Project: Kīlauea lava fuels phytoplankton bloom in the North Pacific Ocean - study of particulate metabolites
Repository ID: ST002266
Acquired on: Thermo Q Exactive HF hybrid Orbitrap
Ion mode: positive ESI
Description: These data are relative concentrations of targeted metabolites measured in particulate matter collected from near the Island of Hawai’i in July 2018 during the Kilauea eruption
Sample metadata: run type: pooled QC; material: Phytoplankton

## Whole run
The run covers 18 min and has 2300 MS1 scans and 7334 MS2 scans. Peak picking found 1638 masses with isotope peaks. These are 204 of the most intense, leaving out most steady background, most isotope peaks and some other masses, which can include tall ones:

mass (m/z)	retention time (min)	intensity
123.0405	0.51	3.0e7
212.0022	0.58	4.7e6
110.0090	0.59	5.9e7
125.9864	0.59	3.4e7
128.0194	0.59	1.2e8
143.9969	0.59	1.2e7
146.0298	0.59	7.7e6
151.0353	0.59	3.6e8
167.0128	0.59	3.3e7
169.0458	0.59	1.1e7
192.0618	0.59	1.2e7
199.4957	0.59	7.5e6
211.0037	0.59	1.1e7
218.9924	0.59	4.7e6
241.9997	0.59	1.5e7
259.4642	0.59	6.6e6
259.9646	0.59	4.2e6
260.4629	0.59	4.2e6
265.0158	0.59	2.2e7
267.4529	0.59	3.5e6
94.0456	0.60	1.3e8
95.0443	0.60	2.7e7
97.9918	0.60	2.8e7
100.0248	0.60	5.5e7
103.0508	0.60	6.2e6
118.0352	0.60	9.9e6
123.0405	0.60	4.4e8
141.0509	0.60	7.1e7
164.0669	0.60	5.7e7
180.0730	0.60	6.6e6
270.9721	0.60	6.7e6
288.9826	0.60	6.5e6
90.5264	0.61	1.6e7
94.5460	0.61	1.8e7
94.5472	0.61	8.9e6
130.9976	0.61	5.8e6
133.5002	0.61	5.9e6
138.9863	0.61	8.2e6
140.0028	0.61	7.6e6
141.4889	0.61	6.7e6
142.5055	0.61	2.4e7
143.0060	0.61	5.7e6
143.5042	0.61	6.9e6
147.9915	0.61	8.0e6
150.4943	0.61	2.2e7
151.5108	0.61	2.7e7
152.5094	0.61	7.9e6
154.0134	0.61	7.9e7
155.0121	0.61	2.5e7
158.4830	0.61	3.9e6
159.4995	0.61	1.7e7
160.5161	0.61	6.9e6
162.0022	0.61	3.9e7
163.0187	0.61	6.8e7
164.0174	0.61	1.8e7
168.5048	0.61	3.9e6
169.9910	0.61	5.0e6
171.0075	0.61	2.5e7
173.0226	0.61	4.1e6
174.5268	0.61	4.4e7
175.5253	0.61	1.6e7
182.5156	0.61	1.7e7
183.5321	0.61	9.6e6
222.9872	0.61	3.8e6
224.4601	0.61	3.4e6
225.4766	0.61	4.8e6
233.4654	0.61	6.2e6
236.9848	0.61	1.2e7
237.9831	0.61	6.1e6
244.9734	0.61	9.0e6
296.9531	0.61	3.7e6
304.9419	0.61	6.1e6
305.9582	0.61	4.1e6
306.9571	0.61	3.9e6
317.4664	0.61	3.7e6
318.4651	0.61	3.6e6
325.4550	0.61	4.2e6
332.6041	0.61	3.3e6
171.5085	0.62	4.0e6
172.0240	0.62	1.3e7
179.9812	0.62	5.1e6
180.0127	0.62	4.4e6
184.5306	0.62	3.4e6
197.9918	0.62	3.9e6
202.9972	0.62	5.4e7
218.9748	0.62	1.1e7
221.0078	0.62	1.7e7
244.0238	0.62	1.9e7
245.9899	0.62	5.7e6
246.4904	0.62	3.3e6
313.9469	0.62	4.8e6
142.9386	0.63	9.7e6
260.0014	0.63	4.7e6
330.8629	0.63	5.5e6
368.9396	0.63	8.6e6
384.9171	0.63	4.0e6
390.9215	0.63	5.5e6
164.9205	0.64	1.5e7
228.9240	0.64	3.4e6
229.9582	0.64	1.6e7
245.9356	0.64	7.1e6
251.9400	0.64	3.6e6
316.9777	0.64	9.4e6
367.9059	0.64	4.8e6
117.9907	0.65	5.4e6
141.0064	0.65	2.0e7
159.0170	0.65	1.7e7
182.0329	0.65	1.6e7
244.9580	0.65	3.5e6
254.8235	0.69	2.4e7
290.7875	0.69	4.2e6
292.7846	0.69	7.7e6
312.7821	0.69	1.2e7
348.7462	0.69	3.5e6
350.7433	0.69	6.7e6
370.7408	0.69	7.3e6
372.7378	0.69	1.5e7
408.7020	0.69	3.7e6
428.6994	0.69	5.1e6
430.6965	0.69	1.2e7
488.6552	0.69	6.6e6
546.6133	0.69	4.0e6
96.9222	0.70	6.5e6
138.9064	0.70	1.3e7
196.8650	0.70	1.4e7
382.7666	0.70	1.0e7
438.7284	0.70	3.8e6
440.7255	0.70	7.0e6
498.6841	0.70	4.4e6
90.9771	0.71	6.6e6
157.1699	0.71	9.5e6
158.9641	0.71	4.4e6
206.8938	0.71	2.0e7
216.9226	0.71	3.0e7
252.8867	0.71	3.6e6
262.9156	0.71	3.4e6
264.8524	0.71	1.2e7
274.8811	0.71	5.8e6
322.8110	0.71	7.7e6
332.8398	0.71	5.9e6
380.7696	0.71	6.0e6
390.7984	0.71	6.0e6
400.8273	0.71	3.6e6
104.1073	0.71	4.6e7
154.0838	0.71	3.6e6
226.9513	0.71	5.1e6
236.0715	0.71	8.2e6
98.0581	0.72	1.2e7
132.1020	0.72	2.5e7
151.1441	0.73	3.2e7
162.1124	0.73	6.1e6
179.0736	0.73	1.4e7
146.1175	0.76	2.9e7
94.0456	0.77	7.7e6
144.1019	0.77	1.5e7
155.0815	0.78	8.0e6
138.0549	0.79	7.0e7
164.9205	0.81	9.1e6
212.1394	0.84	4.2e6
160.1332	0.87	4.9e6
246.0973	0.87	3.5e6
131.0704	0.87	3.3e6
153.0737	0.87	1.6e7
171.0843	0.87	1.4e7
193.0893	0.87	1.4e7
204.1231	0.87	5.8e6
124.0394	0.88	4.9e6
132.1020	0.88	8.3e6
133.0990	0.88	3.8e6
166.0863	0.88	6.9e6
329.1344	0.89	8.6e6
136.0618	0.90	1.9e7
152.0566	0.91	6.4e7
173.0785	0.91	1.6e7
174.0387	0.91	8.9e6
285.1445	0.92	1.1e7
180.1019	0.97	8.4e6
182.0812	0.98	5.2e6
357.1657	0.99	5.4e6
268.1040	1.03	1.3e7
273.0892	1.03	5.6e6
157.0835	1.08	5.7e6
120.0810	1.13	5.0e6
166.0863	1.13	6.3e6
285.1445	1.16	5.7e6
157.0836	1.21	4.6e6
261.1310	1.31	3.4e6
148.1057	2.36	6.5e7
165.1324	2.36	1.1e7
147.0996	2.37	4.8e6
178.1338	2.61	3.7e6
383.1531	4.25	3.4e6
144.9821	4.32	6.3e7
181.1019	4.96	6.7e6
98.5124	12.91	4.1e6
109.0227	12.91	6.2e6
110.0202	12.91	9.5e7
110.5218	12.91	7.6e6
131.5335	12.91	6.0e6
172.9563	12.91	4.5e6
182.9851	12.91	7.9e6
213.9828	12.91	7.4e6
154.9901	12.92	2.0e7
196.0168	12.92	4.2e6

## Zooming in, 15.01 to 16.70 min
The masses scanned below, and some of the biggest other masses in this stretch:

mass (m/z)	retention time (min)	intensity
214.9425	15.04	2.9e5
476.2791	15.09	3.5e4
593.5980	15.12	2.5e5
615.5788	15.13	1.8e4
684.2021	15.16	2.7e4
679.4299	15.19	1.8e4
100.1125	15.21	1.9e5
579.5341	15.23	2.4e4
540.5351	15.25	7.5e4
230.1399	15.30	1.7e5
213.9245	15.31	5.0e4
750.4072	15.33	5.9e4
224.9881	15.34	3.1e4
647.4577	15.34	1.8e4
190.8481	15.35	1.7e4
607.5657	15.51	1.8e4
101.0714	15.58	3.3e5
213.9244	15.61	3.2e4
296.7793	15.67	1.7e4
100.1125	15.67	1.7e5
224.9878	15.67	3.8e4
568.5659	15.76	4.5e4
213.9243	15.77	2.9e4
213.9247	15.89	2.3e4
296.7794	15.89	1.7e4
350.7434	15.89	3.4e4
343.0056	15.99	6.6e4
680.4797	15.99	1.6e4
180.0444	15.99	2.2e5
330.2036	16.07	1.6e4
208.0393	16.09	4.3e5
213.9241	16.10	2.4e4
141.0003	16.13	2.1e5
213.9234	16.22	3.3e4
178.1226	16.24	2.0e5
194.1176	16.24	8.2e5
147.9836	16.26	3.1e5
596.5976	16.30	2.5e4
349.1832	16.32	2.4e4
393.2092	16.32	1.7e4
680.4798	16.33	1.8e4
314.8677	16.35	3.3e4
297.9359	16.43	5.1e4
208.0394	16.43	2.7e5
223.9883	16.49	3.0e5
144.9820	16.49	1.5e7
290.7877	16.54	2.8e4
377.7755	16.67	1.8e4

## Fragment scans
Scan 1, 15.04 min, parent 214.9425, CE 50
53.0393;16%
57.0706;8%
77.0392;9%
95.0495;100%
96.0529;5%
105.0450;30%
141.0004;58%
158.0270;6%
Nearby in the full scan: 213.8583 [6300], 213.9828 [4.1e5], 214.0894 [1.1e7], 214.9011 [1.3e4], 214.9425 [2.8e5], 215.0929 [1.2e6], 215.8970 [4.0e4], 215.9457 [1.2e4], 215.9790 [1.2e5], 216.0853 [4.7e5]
Formula: undetermined. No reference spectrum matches. The spectrum may be mixed.

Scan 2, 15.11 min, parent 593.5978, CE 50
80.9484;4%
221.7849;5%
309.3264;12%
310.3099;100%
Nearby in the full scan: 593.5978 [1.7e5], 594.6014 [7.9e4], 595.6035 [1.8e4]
Composition C38H77N2O2+; not identified further.

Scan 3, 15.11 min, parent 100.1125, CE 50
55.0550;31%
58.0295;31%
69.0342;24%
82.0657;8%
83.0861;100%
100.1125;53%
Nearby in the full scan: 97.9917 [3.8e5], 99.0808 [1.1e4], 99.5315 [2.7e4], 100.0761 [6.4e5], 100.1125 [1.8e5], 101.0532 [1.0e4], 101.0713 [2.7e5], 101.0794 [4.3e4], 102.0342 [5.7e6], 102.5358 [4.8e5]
Putatively Cyclohexylamine (C6H13N, [M+H]+): NC1CCCCC1. (Organic nitrogen compounds > Organonitrogen compounds).
Peak formulas, by exact mass: 55.0550: C4H7+ loss of C2H7N | 83.0861: C6H11+ loss of NH3 | 100.1125: precursor

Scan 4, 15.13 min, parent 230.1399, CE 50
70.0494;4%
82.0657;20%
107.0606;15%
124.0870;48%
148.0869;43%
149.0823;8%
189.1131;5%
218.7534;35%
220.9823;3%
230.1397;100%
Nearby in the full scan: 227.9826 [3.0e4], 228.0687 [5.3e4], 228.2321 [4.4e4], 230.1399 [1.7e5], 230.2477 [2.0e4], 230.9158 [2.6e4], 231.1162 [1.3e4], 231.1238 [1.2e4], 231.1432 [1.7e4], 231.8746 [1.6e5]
Composition C12H16N5+; not identified further. Likely class: Diazines.
Peak formulas, by exact mass: 82.0657: C5H8N+ | 107.0606: C6H7N2+ | 124.0870: C6H10N3+ | 148.0869: C8H10N3+ loss of C4H6N2 | 149.0823: C7H9N4+ loss of C5H7N | 189.1131: C10H13N4+ loss of C2H3N | 230.1397: precursor

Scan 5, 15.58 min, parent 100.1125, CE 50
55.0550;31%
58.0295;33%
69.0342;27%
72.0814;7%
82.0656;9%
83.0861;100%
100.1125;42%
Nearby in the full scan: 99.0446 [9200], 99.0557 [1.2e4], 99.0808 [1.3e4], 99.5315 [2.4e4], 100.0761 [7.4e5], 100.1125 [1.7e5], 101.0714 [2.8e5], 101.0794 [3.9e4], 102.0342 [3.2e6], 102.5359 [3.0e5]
Composition C6H14N+; not identified further. Likely class: Organonitrogen compounds.
Peak formulas, by exact mass: 55.0550: C4H7+ loss of C2H7N | 72.0814: C4H10N+ loss of C2H4 | 83.0861: C6H11+ loss of NH3 | 100.1125: precursor

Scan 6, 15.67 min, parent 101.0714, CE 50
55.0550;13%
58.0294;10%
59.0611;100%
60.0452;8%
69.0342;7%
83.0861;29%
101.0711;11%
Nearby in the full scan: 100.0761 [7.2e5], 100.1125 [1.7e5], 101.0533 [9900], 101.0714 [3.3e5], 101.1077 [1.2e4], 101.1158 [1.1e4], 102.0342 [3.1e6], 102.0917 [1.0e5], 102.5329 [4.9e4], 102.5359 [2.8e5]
C4H9N2O+; most likely C4H8N2O as [M+H]+. No structure assigned. Likely class: Carboxylic acids and derivatives.
Possible structures for C4H8N2O [M+H]+ (probability): CC(=O)N(C)C=N (in silico) 0.20 | other 0.80
Peak formulas, by exact mass: 58.0294: C2H4NO+ loss of C2H5N | 59.0611: C2H7N2+ loss of C2H2O | 60.0452: C2H6NO+ loss of C2H3N | 101.0711: precursor

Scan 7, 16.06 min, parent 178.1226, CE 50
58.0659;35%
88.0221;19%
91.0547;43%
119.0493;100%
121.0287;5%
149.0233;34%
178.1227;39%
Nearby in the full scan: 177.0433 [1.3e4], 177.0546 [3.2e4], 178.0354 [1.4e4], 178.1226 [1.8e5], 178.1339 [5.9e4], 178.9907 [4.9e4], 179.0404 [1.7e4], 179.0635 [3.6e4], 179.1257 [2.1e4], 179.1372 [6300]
C11H16NO+; most likely C11H16NO as [M]+. No structure assigned. A better scan would help confirm this.
Possible structures for C11H16NO [M]+ (probability): (2-formylphenyl)methyl-trimethylazanium, C[N+](C)(C)Cc1ccccc1C=O 0.29 | (3-formylphenyl)methyl-trimethylazanium, C[N+](C)(C)Cc1cccc(C=O)c1 0.23 | trimethyl(phenacyl)azanium, C[N+](C)(C)CC(=O)c1ccccc1 0.08 | other 0.40
Peak formulas, by exact mass: 58.0659: C3H8N+ | 91.0547: C7H7+ loss of C4H9NO | 119.0493: C8H7O+ loss of C3H9N | 178.1227: precursor

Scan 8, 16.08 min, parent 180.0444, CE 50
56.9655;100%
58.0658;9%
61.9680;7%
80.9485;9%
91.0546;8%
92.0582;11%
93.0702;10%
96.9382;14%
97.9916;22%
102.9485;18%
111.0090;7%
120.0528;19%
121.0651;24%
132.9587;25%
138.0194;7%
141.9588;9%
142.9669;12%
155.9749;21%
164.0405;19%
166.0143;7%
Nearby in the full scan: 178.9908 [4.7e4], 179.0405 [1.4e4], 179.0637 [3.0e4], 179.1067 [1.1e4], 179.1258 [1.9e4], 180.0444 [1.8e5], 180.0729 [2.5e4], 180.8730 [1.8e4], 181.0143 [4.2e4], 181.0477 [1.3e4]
Formula: undetermined. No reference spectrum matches.

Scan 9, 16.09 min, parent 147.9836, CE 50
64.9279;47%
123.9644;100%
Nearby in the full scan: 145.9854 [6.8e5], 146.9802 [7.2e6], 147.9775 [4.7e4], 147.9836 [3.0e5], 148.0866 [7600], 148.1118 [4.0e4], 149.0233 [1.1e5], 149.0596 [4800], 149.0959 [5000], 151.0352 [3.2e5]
Reads as inorganic or metal-containing ion.

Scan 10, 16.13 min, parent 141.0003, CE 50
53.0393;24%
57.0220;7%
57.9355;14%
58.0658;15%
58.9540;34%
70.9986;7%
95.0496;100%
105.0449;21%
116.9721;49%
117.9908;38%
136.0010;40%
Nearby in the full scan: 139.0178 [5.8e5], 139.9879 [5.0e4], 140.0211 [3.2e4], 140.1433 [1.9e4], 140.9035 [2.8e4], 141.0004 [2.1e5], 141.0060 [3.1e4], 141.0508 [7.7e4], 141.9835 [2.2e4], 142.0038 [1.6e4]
Composition C6H5O2S+; not identified further. Much of the strong signal is not assigned to this ion.

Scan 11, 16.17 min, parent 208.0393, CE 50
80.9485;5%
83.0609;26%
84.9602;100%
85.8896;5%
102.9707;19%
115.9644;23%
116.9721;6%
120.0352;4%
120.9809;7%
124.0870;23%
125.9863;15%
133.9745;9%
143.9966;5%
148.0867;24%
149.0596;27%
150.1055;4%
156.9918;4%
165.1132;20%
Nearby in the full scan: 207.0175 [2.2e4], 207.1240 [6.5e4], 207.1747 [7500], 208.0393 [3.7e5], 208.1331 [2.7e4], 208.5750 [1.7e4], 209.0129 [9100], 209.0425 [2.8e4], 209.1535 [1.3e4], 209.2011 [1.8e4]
Formula: undetermined. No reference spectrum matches.

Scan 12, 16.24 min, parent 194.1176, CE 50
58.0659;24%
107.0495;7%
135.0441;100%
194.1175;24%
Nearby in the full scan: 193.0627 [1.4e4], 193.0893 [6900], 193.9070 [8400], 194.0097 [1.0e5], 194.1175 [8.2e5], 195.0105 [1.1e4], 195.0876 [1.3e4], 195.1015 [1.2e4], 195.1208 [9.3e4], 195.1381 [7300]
[M]+ of C11H16NO2; best candidate, uncertain: (4-carboxyphenyl)methyl-trimethylazanium, C[N+](C)(C)Cc1ccc(C(=O)O)cc1.
Possible structures for C11H16NO2 [M]+ (probability): (4-carboxyphenyl)methyl-trimethylazanium, C[N+](C)(C)Cc1ccc(C(=O)O)cc1 0.58 | (3-carboxyphenyl)methyl-trimethylazanium, C[N+](C)(C)Cc1cccc(C(=O)O)c1 0.06 | other 0.36
Peak formulas, by exact mass: 58.0659: C3H8N+ | 107.0495: C7H7O+ loss of C4H9NO | 135.0441: C8H7O2+ loss of C3H9N | 194.1175: precursor

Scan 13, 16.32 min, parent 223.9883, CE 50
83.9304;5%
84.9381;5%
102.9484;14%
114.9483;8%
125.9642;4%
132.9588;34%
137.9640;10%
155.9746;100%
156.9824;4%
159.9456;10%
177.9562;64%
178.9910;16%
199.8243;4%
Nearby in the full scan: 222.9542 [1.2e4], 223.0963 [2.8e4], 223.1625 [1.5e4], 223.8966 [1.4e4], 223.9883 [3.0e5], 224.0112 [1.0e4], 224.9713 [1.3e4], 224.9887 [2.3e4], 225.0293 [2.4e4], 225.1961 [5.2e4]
Reads as inorganic or metal-containing ion.

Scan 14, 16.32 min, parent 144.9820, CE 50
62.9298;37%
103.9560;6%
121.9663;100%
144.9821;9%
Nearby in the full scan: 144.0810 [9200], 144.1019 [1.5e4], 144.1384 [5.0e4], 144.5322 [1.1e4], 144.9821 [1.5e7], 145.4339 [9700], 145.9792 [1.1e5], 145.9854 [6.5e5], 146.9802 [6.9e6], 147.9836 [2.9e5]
Reads as inorganic or metal-containing ion.

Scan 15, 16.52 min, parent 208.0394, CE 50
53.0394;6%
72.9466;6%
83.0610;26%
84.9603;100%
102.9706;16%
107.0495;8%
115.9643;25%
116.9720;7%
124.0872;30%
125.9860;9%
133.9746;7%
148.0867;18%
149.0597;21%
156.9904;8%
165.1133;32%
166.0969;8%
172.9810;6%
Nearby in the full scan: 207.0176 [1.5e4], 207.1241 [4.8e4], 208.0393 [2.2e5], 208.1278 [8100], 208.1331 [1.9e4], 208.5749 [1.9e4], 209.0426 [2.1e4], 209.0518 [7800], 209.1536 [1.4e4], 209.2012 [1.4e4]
Formula: undetermined. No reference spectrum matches.

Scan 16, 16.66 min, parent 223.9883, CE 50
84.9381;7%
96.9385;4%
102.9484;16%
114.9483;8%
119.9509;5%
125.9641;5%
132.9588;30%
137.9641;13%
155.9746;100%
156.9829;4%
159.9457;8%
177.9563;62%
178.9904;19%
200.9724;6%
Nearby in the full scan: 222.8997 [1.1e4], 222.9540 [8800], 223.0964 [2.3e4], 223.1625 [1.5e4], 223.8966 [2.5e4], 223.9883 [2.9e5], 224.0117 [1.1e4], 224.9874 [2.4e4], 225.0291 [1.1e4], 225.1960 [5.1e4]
Reads as inorganic or metal-containing ion.

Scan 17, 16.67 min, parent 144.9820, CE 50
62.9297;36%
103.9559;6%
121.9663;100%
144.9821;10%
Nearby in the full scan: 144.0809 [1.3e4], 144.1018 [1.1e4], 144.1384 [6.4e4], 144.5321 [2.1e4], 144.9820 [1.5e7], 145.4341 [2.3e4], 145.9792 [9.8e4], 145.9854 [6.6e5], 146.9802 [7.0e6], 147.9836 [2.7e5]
Reads as inorganic or metal-containing ion.

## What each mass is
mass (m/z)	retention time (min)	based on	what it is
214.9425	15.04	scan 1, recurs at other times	unknown (perhaps background, or a peak's tail)
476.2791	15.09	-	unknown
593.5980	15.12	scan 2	probably C38H77N2O2+
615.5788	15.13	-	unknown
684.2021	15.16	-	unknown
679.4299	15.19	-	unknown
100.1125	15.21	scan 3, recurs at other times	putatively Cyclohexylamine, C6H13N [M+H]+, usually a lab contaminant (perhaps background, or a peak's tail)
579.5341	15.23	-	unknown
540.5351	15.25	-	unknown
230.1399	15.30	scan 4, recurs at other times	C12H16N5+ (perhaps background, or a peak's tail)
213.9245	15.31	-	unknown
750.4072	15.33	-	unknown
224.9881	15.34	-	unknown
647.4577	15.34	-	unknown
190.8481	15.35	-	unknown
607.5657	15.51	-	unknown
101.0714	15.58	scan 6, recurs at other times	probably C4H8N2O [M+H]+ (perhaps background, or a peak's tail)
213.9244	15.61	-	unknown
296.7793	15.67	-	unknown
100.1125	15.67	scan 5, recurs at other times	C6H14N+ (perhaps background, or a peak's tail)
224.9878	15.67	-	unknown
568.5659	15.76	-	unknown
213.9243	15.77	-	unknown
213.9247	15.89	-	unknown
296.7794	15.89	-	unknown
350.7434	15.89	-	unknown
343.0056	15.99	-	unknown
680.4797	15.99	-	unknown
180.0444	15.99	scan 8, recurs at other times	unknown (perhaps background, or a peak's tail)
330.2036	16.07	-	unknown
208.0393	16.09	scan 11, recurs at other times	unknown (perhaps background, or a peak's tail)
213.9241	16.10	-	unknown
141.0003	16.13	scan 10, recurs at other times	probably C6H5O2S+ (the spectrum may be mixed) (perhaps background, or a peak's tail)
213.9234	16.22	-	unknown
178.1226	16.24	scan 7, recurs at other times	probably C11H16NO [M]+ (perhaps background, or a peak's tail)
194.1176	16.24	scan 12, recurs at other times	tentatively (4-carboxyphenyl)methyl-trimethylazanium, C11H16NO2 [M]+, usually a lab contaminant (perhaps background, or a peak's tail)
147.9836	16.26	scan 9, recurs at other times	probably an inorganic or metal-containing ion (perhaps background, or a peak's tail)
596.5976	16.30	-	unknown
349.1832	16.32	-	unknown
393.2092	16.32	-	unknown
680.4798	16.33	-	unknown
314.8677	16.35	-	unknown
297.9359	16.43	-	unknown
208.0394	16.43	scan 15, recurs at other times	unknown (perhaps background, or a peak's tail)
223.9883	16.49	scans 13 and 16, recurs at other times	probably an inorganic or metal-containing ion (perhaps background, or a peak's tail)
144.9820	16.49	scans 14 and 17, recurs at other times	probably an inorganic or metal-containing ion (perhaps background, or a peak's tail)
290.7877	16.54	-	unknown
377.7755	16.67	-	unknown